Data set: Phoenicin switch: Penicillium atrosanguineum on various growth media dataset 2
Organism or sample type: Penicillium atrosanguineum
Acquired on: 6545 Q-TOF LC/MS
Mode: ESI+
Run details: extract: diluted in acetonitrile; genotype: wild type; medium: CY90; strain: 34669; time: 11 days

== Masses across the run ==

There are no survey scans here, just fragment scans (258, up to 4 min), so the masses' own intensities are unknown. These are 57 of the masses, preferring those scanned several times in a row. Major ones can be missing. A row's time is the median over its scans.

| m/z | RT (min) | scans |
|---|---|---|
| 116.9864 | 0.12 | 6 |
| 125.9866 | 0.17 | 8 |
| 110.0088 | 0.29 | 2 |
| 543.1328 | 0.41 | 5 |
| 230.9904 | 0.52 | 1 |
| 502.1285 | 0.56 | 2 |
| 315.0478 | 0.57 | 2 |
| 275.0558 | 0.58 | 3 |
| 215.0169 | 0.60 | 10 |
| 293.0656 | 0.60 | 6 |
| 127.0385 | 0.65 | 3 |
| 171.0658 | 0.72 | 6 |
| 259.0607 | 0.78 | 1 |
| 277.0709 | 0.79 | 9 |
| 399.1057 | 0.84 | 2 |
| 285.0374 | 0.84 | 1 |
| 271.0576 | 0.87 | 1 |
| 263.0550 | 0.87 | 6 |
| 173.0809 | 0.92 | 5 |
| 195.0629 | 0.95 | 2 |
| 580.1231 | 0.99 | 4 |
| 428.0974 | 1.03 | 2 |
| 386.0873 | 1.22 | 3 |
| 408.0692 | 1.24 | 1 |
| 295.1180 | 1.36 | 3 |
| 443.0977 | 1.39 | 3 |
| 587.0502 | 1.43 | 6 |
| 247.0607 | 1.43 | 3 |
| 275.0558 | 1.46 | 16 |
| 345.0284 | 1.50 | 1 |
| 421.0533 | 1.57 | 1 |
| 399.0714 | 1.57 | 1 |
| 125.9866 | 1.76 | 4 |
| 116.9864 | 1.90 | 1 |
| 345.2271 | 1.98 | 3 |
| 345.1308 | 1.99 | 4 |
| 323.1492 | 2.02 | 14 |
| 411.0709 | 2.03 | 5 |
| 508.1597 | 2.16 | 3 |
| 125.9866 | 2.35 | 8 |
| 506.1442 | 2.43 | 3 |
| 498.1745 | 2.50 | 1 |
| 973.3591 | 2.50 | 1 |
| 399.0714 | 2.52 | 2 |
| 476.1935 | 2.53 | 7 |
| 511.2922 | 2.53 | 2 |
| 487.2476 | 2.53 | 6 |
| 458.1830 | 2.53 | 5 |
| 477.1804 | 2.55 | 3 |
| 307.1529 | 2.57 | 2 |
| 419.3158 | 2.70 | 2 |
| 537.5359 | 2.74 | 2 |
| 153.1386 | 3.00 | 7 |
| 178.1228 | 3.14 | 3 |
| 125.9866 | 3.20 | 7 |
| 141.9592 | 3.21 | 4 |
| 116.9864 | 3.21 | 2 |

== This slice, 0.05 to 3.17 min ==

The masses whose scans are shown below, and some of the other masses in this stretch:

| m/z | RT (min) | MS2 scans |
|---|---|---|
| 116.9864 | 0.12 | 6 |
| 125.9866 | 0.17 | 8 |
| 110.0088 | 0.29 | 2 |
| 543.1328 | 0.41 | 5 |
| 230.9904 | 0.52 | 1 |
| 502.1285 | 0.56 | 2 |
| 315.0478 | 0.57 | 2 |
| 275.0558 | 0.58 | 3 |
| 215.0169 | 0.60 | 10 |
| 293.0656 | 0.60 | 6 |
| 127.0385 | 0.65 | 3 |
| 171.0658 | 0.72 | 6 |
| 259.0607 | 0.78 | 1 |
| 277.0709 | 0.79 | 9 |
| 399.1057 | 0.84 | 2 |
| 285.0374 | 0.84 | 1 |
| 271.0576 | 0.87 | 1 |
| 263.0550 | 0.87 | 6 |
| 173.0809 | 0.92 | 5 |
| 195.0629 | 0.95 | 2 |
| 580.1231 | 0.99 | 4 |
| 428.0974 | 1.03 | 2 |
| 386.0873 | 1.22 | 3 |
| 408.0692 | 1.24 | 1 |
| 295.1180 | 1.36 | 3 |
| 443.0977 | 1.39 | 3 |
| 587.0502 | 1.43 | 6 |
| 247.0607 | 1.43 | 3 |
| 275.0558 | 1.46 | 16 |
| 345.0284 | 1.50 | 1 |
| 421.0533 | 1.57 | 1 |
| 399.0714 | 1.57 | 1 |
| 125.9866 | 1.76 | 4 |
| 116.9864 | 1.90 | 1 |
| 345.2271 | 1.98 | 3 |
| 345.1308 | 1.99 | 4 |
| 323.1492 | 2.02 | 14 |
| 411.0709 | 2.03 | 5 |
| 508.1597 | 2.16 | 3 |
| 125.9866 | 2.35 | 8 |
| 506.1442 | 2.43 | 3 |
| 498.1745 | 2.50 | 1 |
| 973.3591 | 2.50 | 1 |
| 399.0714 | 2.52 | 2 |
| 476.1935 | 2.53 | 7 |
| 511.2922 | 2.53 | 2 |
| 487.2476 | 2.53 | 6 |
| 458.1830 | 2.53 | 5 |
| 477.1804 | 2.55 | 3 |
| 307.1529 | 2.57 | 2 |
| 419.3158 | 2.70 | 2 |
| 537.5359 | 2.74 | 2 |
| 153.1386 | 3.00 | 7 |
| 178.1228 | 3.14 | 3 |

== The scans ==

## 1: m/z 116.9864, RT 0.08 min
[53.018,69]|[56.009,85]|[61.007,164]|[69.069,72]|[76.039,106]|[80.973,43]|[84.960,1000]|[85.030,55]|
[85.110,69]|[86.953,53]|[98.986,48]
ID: Likely inorganic or metal-containing ion.

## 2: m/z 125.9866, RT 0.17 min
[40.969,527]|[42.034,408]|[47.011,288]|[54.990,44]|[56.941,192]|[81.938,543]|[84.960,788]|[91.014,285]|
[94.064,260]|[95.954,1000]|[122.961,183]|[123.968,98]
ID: Likely inorganic or metal-containing ion. A better scan would help confirm this.

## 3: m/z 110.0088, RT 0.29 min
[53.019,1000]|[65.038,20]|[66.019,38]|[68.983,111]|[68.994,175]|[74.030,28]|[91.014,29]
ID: Likely inorganic or metal-containing ion. A better scan would help confirm this.

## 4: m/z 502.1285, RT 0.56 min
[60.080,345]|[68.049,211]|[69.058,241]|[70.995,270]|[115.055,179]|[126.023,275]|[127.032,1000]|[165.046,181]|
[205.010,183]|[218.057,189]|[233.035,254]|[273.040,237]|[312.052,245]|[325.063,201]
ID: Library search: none. No confident formula. By mass alone: 60.080 C3H10N+.

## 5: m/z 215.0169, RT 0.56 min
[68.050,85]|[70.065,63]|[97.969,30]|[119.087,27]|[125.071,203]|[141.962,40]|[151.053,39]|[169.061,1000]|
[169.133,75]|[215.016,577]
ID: Best ion formula, uncertain: C6H8NaO7+. A better scan would help confirm this. Some main peaks are unassigned, so the spectrum may be mixed.

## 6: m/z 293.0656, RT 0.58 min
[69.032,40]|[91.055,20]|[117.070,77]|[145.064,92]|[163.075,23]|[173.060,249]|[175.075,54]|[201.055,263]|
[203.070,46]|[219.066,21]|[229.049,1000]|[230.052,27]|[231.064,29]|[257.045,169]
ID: Ion C14H13O7+, likely [M+H]+ of C14H12O7; structure open.
Peak assignments: 257.045 C14H9O5+ (2 H2O lost) | 229.049 C13H9O4+ (CH2O2 + H2O lost) | 203.070 C12H11O3+ (C2H2O4 lost) | 201.055 C12H9O3+ (C2H4O4 lost) | 175.075 C11H11O2+ | 173.060 C11H9O2+ | 145.064 C10H9O+ | 117.070 C9H9+

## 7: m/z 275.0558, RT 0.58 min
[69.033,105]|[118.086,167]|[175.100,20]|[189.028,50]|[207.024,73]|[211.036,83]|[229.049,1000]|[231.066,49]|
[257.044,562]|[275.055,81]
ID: Best ion formula, uncertain: C14H11O6+.
Peak assignments: 275.055 precursor | 257.044 C14H9O5+ (H2O lost) | 231.066 C13H11O4+ (CO2 lost) | 229.049 C13H9O4+ (CH2O2 lost) | 211.036 C13H7O3+ (CH2O2 + H2O lost) | 69.033 C4H5O+

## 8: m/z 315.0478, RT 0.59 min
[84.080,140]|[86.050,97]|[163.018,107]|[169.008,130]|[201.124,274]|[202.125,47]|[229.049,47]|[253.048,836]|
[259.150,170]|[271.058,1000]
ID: Elutes with scan 6, and the two masses fit one molecule, C14H12O7, as [M+H]+ there and [M+Na]+ here. Going by this scan only: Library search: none. No confident formula. Losses from the precursor: CO2 to 271.058. By mass alone: 84.080 C5H10N+.

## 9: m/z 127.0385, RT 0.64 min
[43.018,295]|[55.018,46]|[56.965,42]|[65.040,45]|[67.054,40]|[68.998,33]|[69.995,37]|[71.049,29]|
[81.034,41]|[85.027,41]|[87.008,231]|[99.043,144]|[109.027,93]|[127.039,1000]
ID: Composition C6H7O3+; not identified further. Class: Pyrans.
Peak assignments: 127.039 precursor | 109.027 C6H5O2+ (H2O lost) | 99.043 C5H7O2+ (CO lost) | 87.008 C3H3O3+ (C3H4 lost) | 85.027 C4H5O2+ (C2H2O lost) | 81.034 C5H5O+ (CH2O2 lost) | 71.049 C4H7O+ (C2O2 lost) | 68.998 C3HO2+ (C3H6O lost) | 65.040 C5H5+ (CH2O3 lost) | 55.018 C3H3O+ (C3H4O2 lost) | 43.018 C2H3O+ (C4H4O2 lost)

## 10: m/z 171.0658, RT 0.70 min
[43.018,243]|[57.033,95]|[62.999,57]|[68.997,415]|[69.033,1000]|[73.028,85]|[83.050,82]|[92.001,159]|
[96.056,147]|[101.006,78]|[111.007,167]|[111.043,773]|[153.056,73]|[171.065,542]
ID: Ion C8H11O4+, likely [M+H]+ of C8H10O4; structure open.
Peak assignments: 171.065 precursor | 153.056 C8H9O3+ (H2O lost) | 111.043 C6H7O2+ (C2H4O2 lost) | 111.007 C5H3O3+ (C3H8O lost) | 83.050 C5H7O+ (C3H4O3 lost) | 73.028 C3H5O2+ (C5H6O2 lost) | 69.033 C4H5O+ | 68.997 C3HO2+ | 57.033 C3H5O+ | 43.018 C2H3O+
Possible structures for C8H10O4 [M+H]+ (probability): 0.06 [(1E,3E)-4-acetyloxybuta-1,3-dienyl] acetate, CC(=O)OC=CC=COC(C)=O | 0.05 4-acetyloxybut-2-ynyl acetate, CC(=O)OCC#CCOC(C)=O | 0.04 (5-methyl-2-methylidene-1,3-dioxol-4-yl)methyl acetate, C=C1OC(C)=C(COC(C)=O)O1 | 0.04 (5-methylidene-2-oxooxan-4-yl) acetate, C=C1COC(=O)CC1OC(C)=O | 0.81 not listed

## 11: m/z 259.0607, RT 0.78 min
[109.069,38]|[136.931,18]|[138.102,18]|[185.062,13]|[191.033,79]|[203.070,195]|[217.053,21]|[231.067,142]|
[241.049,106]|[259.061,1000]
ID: Ion C14H11O5+, likely [M+H]+ of C14H10O5; structure open.
Peak assignments: 259.061 precursor | 241.049 C14H9O4+ (H2O lost) | 231.067 C13H11O4+ (CO lost) | 203.070 C12H11O3+ (C2O2 lost) | 191.033 C10H7O4+ (C4H4O lost)
Possible structures for C14H10O5 [M+H]+ (probability): 0.46 Cc1c2cc(O)c(=O)cc-2oc2cc(O)c(O)cc12 | 0.06 3,7-dihydroxy-9-methyl-1H-xanthene-2,6-dione, Cc1c2cc(O)c(=O)cc-2oc2c1CC(=O)C(O)=C2 | 0.05 6,7-dihydroxy-3-(5-methylfuran-2-yl)chromen-2-one, Cc1ccc(-c2cc3cc(O)c(O)cc3oc2=O)o1 | 0.43 not listed

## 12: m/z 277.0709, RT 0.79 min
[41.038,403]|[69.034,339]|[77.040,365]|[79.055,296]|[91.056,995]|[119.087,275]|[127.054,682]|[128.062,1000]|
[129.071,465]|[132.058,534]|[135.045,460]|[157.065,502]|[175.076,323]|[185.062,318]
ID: Ion C14H13O6+, likely [M+H]+ of C14H12O6; structure open.
Peak assignments: 175.076 C11H11O2+ | 157.065 C11H9O+ | 135.045 C8H7O2+ | 129.071 C10H9+ | 127.054 C10H7+ | 91.056 C7H7+ | 79.055 C6H7+ | 77.040 C6H5+ | 69.034 C4H5O+ | 41.038 C3H5+

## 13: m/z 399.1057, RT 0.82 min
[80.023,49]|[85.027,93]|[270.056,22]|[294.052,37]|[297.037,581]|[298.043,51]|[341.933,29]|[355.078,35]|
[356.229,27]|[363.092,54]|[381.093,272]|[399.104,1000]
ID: Best ion formula, uncertain: C19H20NaO8+.
Peak assignments: 399.104 precursor | 381.093 C19H18NaO7+ (H2O lost)

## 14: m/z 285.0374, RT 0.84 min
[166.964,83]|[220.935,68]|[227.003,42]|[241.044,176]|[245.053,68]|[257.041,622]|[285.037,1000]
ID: Ion C13H10NaO6+, likely [M+Na]+ of C13H10O6; structure open. This ion alone may not settle the call.
Peak assignments: 285.037 precursor | 257.041 C12H10NaO5+ (CO lost) | 241.044 C12H10NaO4+ (CO2 lost)

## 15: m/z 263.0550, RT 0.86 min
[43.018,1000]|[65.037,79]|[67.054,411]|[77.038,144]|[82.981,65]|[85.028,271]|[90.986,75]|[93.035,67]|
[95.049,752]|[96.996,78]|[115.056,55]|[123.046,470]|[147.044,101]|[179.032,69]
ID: Elutes with scan 14, and together they fit one molecule, C13H10O6, as [M+Na]+ there and [M+H]+ here. So this ion is probably C13H11O6+.
Peak assignments: 179.032 C9H7O4+ (C4H4O2 lost) | 147.044 C9H7O2+ | 123.046 C7H7O2+ | 115.056 C9H7+ | 95.049 C6H7O+ | 93.035 C6H5O+ | 85.028 C4H5O2+ | 77.038 C6H5+ | 67.054 C5H7+ | 65.037 C5H5+ | 43.018 C2H3O+
Possible structures for C13H10O6 [M+H]+ (probability): 0.30 CC1=CC(=O)C(=Cc2c(O)cc(C)oc2=O)C(=O)O1 | 0.70 not listed

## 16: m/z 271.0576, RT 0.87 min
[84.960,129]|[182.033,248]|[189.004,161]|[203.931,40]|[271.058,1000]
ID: Best ion formula, uncertain: C13H12NaO5+. This ion alone may not settle the call.

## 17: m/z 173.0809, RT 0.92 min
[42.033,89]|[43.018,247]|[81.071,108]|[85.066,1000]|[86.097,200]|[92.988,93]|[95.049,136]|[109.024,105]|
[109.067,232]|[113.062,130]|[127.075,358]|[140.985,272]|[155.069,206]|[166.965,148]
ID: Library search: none. No confident formula. Losses from the precursor: H2O to 155.069, CH2O2 to 127.075. By mass alone: 81.071 C6H9+, 43.018 C2H3O+, 42.033 C2H4N+.

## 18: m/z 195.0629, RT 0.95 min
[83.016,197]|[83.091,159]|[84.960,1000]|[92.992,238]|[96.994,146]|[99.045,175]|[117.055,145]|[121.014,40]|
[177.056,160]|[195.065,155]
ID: Composition C8H12NaO4+; not identified further. This ion alone may not settle the call. Some main peaks are unassigned, so the spectrum may be mixed.

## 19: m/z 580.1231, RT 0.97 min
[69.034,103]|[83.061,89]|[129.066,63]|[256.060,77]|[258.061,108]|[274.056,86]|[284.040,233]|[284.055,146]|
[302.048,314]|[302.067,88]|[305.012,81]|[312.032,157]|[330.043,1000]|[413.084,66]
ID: Best ion formula, uncertain: C24H26N3O12S+.
Peak assignments: 129.066 C5H9N2O2+ | 83.061 C4H7N2+ | 69.034 C4H5O+

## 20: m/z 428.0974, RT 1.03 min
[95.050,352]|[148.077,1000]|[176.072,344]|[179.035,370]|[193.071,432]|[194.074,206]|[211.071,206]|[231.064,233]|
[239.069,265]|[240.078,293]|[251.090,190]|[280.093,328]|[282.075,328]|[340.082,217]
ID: Best ion formula, uncertain: C21H18NO9+. A better scan would help confirm this.
Peak assignments: 340.082 C18H14NO6+ (C3H4O3 lost) | 282.075 C16H12NO4+ | 239.069 C15H11O3+ | 231.064 C13H11O4+ | 179.035 C9H7O4+ | 176.072 C10H10NO2+ | 95.050 C6H7O+

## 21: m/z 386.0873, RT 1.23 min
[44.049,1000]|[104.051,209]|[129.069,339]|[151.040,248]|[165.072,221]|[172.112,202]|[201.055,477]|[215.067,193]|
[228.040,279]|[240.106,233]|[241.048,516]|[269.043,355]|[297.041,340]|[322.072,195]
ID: Best ion formula, uncertain: C19H16NO8+. A better scan would help confirm this.
Peak assignments: 322.072 C18H12NO5+ (CH2O2 + H2O lost) | 269.043 C15H9O5+ | 241.048 C14H9O4+ | 201.055 C12H9O3+ | 151.040 C8H7O3+ | 129.069 C10H9+ | 104.051 C7H6N+ | 44.049 C2H6N+
Possible structures for C19H15NO8 [M+H]+ (probability): 0.23 O=C(O)CN(CC(=O)O)Cc1cc2c(c(O)c1O)C(=O)c1ccccc1C2=O | 0.77 not listed

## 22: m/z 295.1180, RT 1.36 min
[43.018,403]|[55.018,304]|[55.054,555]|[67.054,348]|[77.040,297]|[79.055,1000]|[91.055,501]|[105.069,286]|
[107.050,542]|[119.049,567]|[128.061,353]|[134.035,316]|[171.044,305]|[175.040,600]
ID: Best ion formula, uncertain: C15H19O6+.
Peak assignments: 175.040 C10H7O3+ | 119.049 C8H7O+ | 107.050 C7H7O+ | 105.069 C8H9+ | 91.055 C7H7+ | 79.055 C6H7+ | 77.040 C6H5+ | 67.054 C5H7+ | 55.054 C4H7+ | 55.018 C3H3O+ | 43.018 C2H3O+

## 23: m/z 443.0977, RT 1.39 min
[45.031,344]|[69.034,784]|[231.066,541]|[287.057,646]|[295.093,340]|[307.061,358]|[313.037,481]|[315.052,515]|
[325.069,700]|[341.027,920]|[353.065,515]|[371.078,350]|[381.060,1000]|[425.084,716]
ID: Ion C22H19O10+, likely [M+H]+ of C22H18O10; structure open.
Peak assignments: 425.084 C22H17O9+ (H2O lost) | 381.060 C20H13O8+ (C2H6O2 lost) | 371.078 C19H15O8+ (C3H4O2 lost) | 353.065 C19H13O7+ (C3H6O3 lost) | 341.027 C17H9O8+ | 325.069 C18H13O6+ | 315.052 C16H11O7+ | 313.037 C16H9O7+ | 307.061 C18H11O5+ | 295.093 C18H15O4+ | 287.057 C15H11O6+ | 231.066 C13H11O4+ | 69.034 C4H5O+ | 45.031 C2H5O+

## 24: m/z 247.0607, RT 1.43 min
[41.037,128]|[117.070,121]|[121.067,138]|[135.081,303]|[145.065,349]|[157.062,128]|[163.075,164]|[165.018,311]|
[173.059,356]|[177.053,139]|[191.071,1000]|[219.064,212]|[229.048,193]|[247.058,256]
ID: Composition C13H11O5+; not identified further. A better scan would help confirm this.
Peak assignments: 247.058 precursor | 229.048 C13H9O4+ (H2O lost) | 219.064 C12H11O4+ (CO lost) | 191.071 C11H11O3+ (C2O2 lost) | 177.053 C10H9O3+ (C3H2O2 lost) | 173.059 C11H9O2+ (C2H2O3 lost) | 165.018 C8H5O4+ (C5H6O lost) | 163.075 C10H11O2+ (C3O3 lost) | 145.065 C10H9O+ | 117.070 C9H9+ | 41.037 C3H5+

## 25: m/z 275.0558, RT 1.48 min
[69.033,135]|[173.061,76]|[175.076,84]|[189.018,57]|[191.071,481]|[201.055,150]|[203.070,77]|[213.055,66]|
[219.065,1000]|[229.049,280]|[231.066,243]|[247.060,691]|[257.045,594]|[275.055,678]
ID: Ion C14H11O6+, likely [M+H]+ of C14H10O6; structure open.
Peak assignments: 275.055 precursor | 257.045 C14H9O5+ (H2O lost) | 247.060 C13H11O5+ (CO lost) | 231.066 C13H11O4+ (CO2 lost) | 229.049 C13H9O4+ (CH2O2 lost) | 219.065 C12H11O4+ (C2O2 lost) | 213.055 C13H9O3+ (CH2O3 lost) | 203.070 C12H11O3+ (C2O3 lost) | 201.055 C12H9O3+ (C2H2O3 lost) | 191.071 C11H11O3+ (C3O3 lost) | 175.076 C11H11O2+ (C3O4 lost) | 173.061 C11H9O2+ | 69.033 C4H5O+
Possible structures for C14H10O6 [M+H]+ (probability): 0.06 3,4,8,9-tetrahydroxy-1-methylbenzo[c]chromen-6-one, Cc1cc(O)c(O)c2oc(=O)c3cc(O)c(O)cc3c12 | 0.04 3,4,9,10-tetrahydroxy-8-methylbenzo[c]chromen-6-one, Cc1cc2c(=O)oc3c(O)c(O)ccc3c2c(O)c1O | 0.04 1,2,3-trihydroxy-6-methoxyxanthen-9-one, COc1ccc2c(=O)c3c(O)c(O)c(O)cc3oc2c1 | 0.86 not listed

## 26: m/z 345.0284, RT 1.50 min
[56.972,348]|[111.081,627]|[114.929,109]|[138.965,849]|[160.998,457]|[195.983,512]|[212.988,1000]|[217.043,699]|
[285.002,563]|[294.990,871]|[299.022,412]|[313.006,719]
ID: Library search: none. No confident formula. Losses from the precursor: CH2O2 to 299.022, C5H8O4 to 212.988.

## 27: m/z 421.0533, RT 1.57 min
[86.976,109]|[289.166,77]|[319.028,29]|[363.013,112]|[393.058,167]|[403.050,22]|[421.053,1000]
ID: Composition C20H14NaO9+; not identified further. This ion alone may not settle the call.

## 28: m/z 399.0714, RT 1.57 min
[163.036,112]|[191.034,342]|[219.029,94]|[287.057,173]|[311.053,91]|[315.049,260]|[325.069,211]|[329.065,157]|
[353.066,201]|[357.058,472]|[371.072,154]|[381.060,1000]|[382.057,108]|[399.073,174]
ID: Ion C20H15O9+, likely [M+H]+ of C20H14O9; structure open.
Peak assignments: 399.073 precursor | 381.060 C20H13O8+ (H2O lost) | 371.072 C19H15O8+ (CO lost) | 357.058 C18H13O8+ (C2H2O lost) | 353.066 C19H13O7+ (CH2O2 lost) | 329.065 C17H13O7+ (C3H2O2 lost) | 325.069 C18H13O6+ (C2H2O3 lost) | 315.049 C16H11O7+ (C4H4O2 lost) | 311.053 C17H11O6+ (C3H4O3 lost) | 287.057 C15H11O6+ | 219.029 C11H7O5+ | 191.034 C10H7O4+

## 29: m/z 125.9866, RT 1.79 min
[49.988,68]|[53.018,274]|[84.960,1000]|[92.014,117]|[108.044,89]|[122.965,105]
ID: Likely inorganic or metal-containing ion. A better scan would help confirm this.

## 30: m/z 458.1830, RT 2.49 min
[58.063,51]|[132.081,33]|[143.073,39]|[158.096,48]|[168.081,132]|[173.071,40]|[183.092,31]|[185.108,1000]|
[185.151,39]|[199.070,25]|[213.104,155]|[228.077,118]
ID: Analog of BRD-K35234321-001-01-9 (CC1C(=O)N2c3ccccc3C3(O)CC4C(=O)NC(C)(c5nc6ccccc6c(=O)n54)N1C23); mass difference +14.0157, +CH2. Ion C25H24N5O4+, neutral C25H23N5O4. Suggests one more CH2 (methylated form or homolog). The scaffold is a hypothesis.
Peak assignments: 228.077 C12H10N3O2+ | 185.108 C12H13N2+ | 183.092 C12H11N2+ | 173.071 C10H9N2O+ | 168.081 C12H10N+ | 158.096 C11H12N+ | 132.081 C9H10N+

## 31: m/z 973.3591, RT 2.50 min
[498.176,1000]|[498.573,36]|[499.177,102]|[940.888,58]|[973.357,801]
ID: Ion C50H50N10NaO10+, likely [2M+Na]+ of C25H25N5O5; structure open. Class: Diazanaphthalenes. This ion alone may not settle the call.

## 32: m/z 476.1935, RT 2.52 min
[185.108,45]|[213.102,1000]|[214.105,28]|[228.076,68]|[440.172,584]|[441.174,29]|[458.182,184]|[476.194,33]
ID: Appears at about the same time as scan 31, and the two masses fit one molecule, C25H25N5O5, as [2M+Na]+ there and [M+H]+ here. That would make the ion C25H26N5O5+.
Peak assignments: 476.194 precursor | 458.182 C25H24N5O4+ (H2O lost) | 440.172 C25H22N5O3+ (2 H2O lost) | 228.076 C12H10N3O2+ | 213.102 C13H13N2O+ | 185.108 C12H13N2+

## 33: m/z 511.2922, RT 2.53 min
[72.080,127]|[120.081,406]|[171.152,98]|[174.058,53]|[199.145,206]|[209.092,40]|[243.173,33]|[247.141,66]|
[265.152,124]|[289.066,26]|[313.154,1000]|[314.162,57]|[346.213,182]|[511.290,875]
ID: Ion C28H39N4O5+, likely [M+H]+ of C28H38N4O5; structure open. Class: Polypeptides.
Peak assignments: 511.290 precursor | 313.154 C18H21N2O3+ | 209.092 C10H13N2O3+ | 120.081 C8H10N+ | 72.080 C4H10N+
Possible structures for C28H38N4O5 [M+H]+ (probability): 0.20 CC(C)C(N)C(=O)NC(C(=O)NC(Cc1ccccc1)C(=O)NC(Cc1ccccc1)C(=O)O)C(C)C (in silico) | 0.03 Bilaid A, CC(C)C(NC(=O)C(N)Cc1ccccc1)C(=O)NC(C(=O)NC(Cc1ccccc1)C(=O)O)C(C)C | 0.77 not listed

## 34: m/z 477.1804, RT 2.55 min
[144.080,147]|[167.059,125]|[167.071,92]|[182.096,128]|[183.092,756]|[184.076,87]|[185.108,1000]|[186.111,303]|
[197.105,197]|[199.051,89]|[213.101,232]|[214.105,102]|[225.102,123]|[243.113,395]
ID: Ion C25H25N4O6+, likely [M+H]+ of C25H24N4O6; structure open.
Peak assignments: 243.113 C14H15N2O2+ | 225.102 C14H13N2O+ | 213.101 C13H13N2O+ | 199.051 C11H7N2O2+ | 197.105 C13H13N2+ | 185.108 C12H13N2+ | 184.076 C12H10NO+ | 183.092 C12H11N2+ | 182.096 C13H12N+ | 167.071 C9H11O3+ | 167.059 C11H7N2+ | 144.080 C10H10N+
Possible structures for C25H24N4O6 [M+H]+ (probability): 0.17 CC(=O)c1nc2ccccc2c(=O)n1C(CC1(O)c2ccccc2N2C(=O)C(C)(C)NC21)C(=O)O | 0.83 not listed

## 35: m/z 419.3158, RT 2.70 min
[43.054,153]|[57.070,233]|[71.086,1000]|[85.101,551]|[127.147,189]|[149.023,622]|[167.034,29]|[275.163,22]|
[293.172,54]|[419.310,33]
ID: [M+H]+ of Bis(3,5,5-trimethylhexyl) phthalate (C26H42O4); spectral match. CC(CCOC(=O)c1ccccc1C(=O)OCCC(C)CC(C)(C)C)CC(C)(C)C Stereochemistry is not determined.
Peak assignments: 419.310 precursor | 293.172 C17H25O4+ | 275.163 C17H23O3+ | 167.034 C8H7O4+ | 149.023 C8H5O3+ | 127.147 C9H19+ | 85.101 C6H13+ | 71.086 C5H11+ | 57.070 C4H9+ | 43.054 C3H7+

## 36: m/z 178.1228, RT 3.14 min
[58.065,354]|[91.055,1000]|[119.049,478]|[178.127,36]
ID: Ion C11H16NO+, likely [M+H]+ of C11H15NO; structure open.
Peak assignments: 119.049 C8H7O+ (C3H9N lost) | 91.055 C7H7+ (C4H9NO lost) | 58.065 C3H8N+

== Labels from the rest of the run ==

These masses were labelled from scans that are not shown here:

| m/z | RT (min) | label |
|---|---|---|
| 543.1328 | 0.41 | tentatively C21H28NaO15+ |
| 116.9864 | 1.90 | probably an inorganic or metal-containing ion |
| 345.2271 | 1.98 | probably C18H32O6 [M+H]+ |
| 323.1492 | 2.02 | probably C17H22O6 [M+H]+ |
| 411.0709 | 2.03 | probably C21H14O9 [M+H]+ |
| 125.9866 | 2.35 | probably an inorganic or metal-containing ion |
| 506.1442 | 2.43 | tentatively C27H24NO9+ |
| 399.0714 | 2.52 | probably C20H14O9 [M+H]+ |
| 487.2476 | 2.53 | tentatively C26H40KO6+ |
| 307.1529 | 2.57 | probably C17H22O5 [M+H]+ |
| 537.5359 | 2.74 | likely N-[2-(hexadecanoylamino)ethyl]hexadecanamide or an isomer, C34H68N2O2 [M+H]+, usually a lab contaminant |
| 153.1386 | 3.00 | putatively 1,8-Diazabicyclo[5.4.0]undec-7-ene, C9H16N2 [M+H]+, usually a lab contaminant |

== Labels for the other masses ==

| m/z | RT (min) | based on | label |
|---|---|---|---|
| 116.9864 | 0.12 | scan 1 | probably an inorganic or metal-containing ion |
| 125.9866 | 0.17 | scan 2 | probably an inorganic or metal-containing ion |
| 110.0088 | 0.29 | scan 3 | probably an inorganic or metal-containing ion |
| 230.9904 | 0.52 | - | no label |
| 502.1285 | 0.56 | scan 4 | no label |
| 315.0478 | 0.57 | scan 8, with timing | probably [M+Na]+ of the molecule that gives 293.0656 (C14H12O7) |
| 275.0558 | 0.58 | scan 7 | tentatively C14H11O6+ |
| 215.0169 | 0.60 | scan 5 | tentatively C6H8NaO7+ (the spectrum may be mixed) |
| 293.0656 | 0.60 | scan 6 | probably C14H12O7 [M+H]+ |
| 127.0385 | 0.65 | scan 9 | C6H7O3+ |
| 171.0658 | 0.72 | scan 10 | probably C8H10O4 [M+H]+ |
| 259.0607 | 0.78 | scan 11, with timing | probably [M+H-H2O]+ of the molecule that gives 277.0709 (C14H12O6) |
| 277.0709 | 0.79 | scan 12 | probably C14H12O6 [M+H]+ |
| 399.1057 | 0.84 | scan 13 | tentatively C19H20NaO8+ |
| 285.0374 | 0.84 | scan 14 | probably C13H10O6 [M+Na]+ |
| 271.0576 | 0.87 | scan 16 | tentatively C13H12NaO5+ |
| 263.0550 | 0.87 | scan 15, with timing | probably [M+H]+ of the molecule that gives 285.0374 (C13H10O6) |
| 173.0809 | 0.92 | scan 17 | no label |
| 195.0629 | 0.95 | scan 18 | probably C8H12NaO4+ (the spectrum may be mixed) |
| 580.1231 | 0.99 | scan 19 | tentatively C24H26N3O12S+ |
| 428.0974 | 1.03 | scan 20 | tentatively C21H18NO9+ |
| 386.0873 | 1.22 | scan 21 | tentatively C19H16NO8+ |
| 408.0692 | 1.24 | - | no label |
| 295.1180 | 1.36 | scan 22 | tentatively C15H19O6+ |
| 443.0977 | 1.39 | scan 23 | probably C22H18O10 [M+H]+ |
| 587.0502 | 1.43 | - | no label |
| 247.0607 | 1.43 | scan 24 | probably C13H11O5+ |
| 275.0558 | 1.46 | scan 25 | probably C14H10O6 [M+H]+ |
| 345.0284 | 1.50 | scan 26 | no label |
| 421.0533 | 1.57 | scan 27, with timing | probably [M+Na]+ of the molecule that gives 399.0714 (C20H14O9) |
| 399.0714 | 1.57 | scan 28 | probably C20H14O9 [M+H]+ |
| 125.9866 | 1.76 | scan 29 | probably an inorganic or metal-containing ion |
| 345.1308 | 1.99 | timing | probably [M+Na]+ of the molecule that gives 323.1492 (C17H22O6) |
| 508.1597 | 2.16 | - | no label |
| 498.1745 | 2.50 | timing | probably [M+Na]+ of the molecule that gives 476.1935 (C25H25N5O5) |
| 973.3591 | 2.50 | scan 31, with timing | probably [2M+Na]+ of the molecule that gives 476.1935 (C25H25N5O5) |
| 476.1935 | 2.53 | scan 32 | probably C25H25N5O5 [M+H]+ |
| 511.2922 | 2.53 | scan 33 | probably C28H38N4O5 [M+H]+ |
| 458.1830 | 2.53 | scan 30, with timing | probably [M+H-H2O]+ of the molecule that gives 476.1935 (C25H25N5O5) |
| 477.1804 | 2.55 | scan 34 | probably C25H24N4O6 [M+H]+ |
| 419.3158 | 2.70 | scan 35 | putatively Bis(3,5,5-trimethylhexyl) phthalate or an isomer, C26H42O4 [M+H]+, usually a lab contaminant |
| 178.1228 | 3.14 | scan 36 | probably C11H15NO [M+H]+ |

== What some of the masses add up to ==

- At 0.60 min, 2 masses probably come from one molecule, C14H12O7: 293.0656 [M+H]+ and 315.0478 [M+Na]+.
- At 0.79 min, 2 masses probably come from one molecule, C14H12O6: 277.0709 [M+H]+ and 259.0607 [M+H-H2O]+.
- At 0.84 min, 2 masses probably come from one molecule, C13H10O6: 285.0374 [M+Na]+ and 263.0550 [M+H]+.
- At 1.57 min, 2 masses probably come from one molecule, C20H14O9: 399.0714 [M+H]+ and 421.0533 [M+Na]+.
- At 2.02 min, 2 masses probably come from one molecule, C17H22O6: 323.1492 [M+H]+ and 345.1308 [M+Na]+.
- At 2.53 min, 4 masses probably come from one molecule, C25H25N5O5: 476.1935 [M+H]+, 498.1745 [M+Na]+, 458.1830 [M+H-H2O]+ and 973.3591 [2M+Na]+.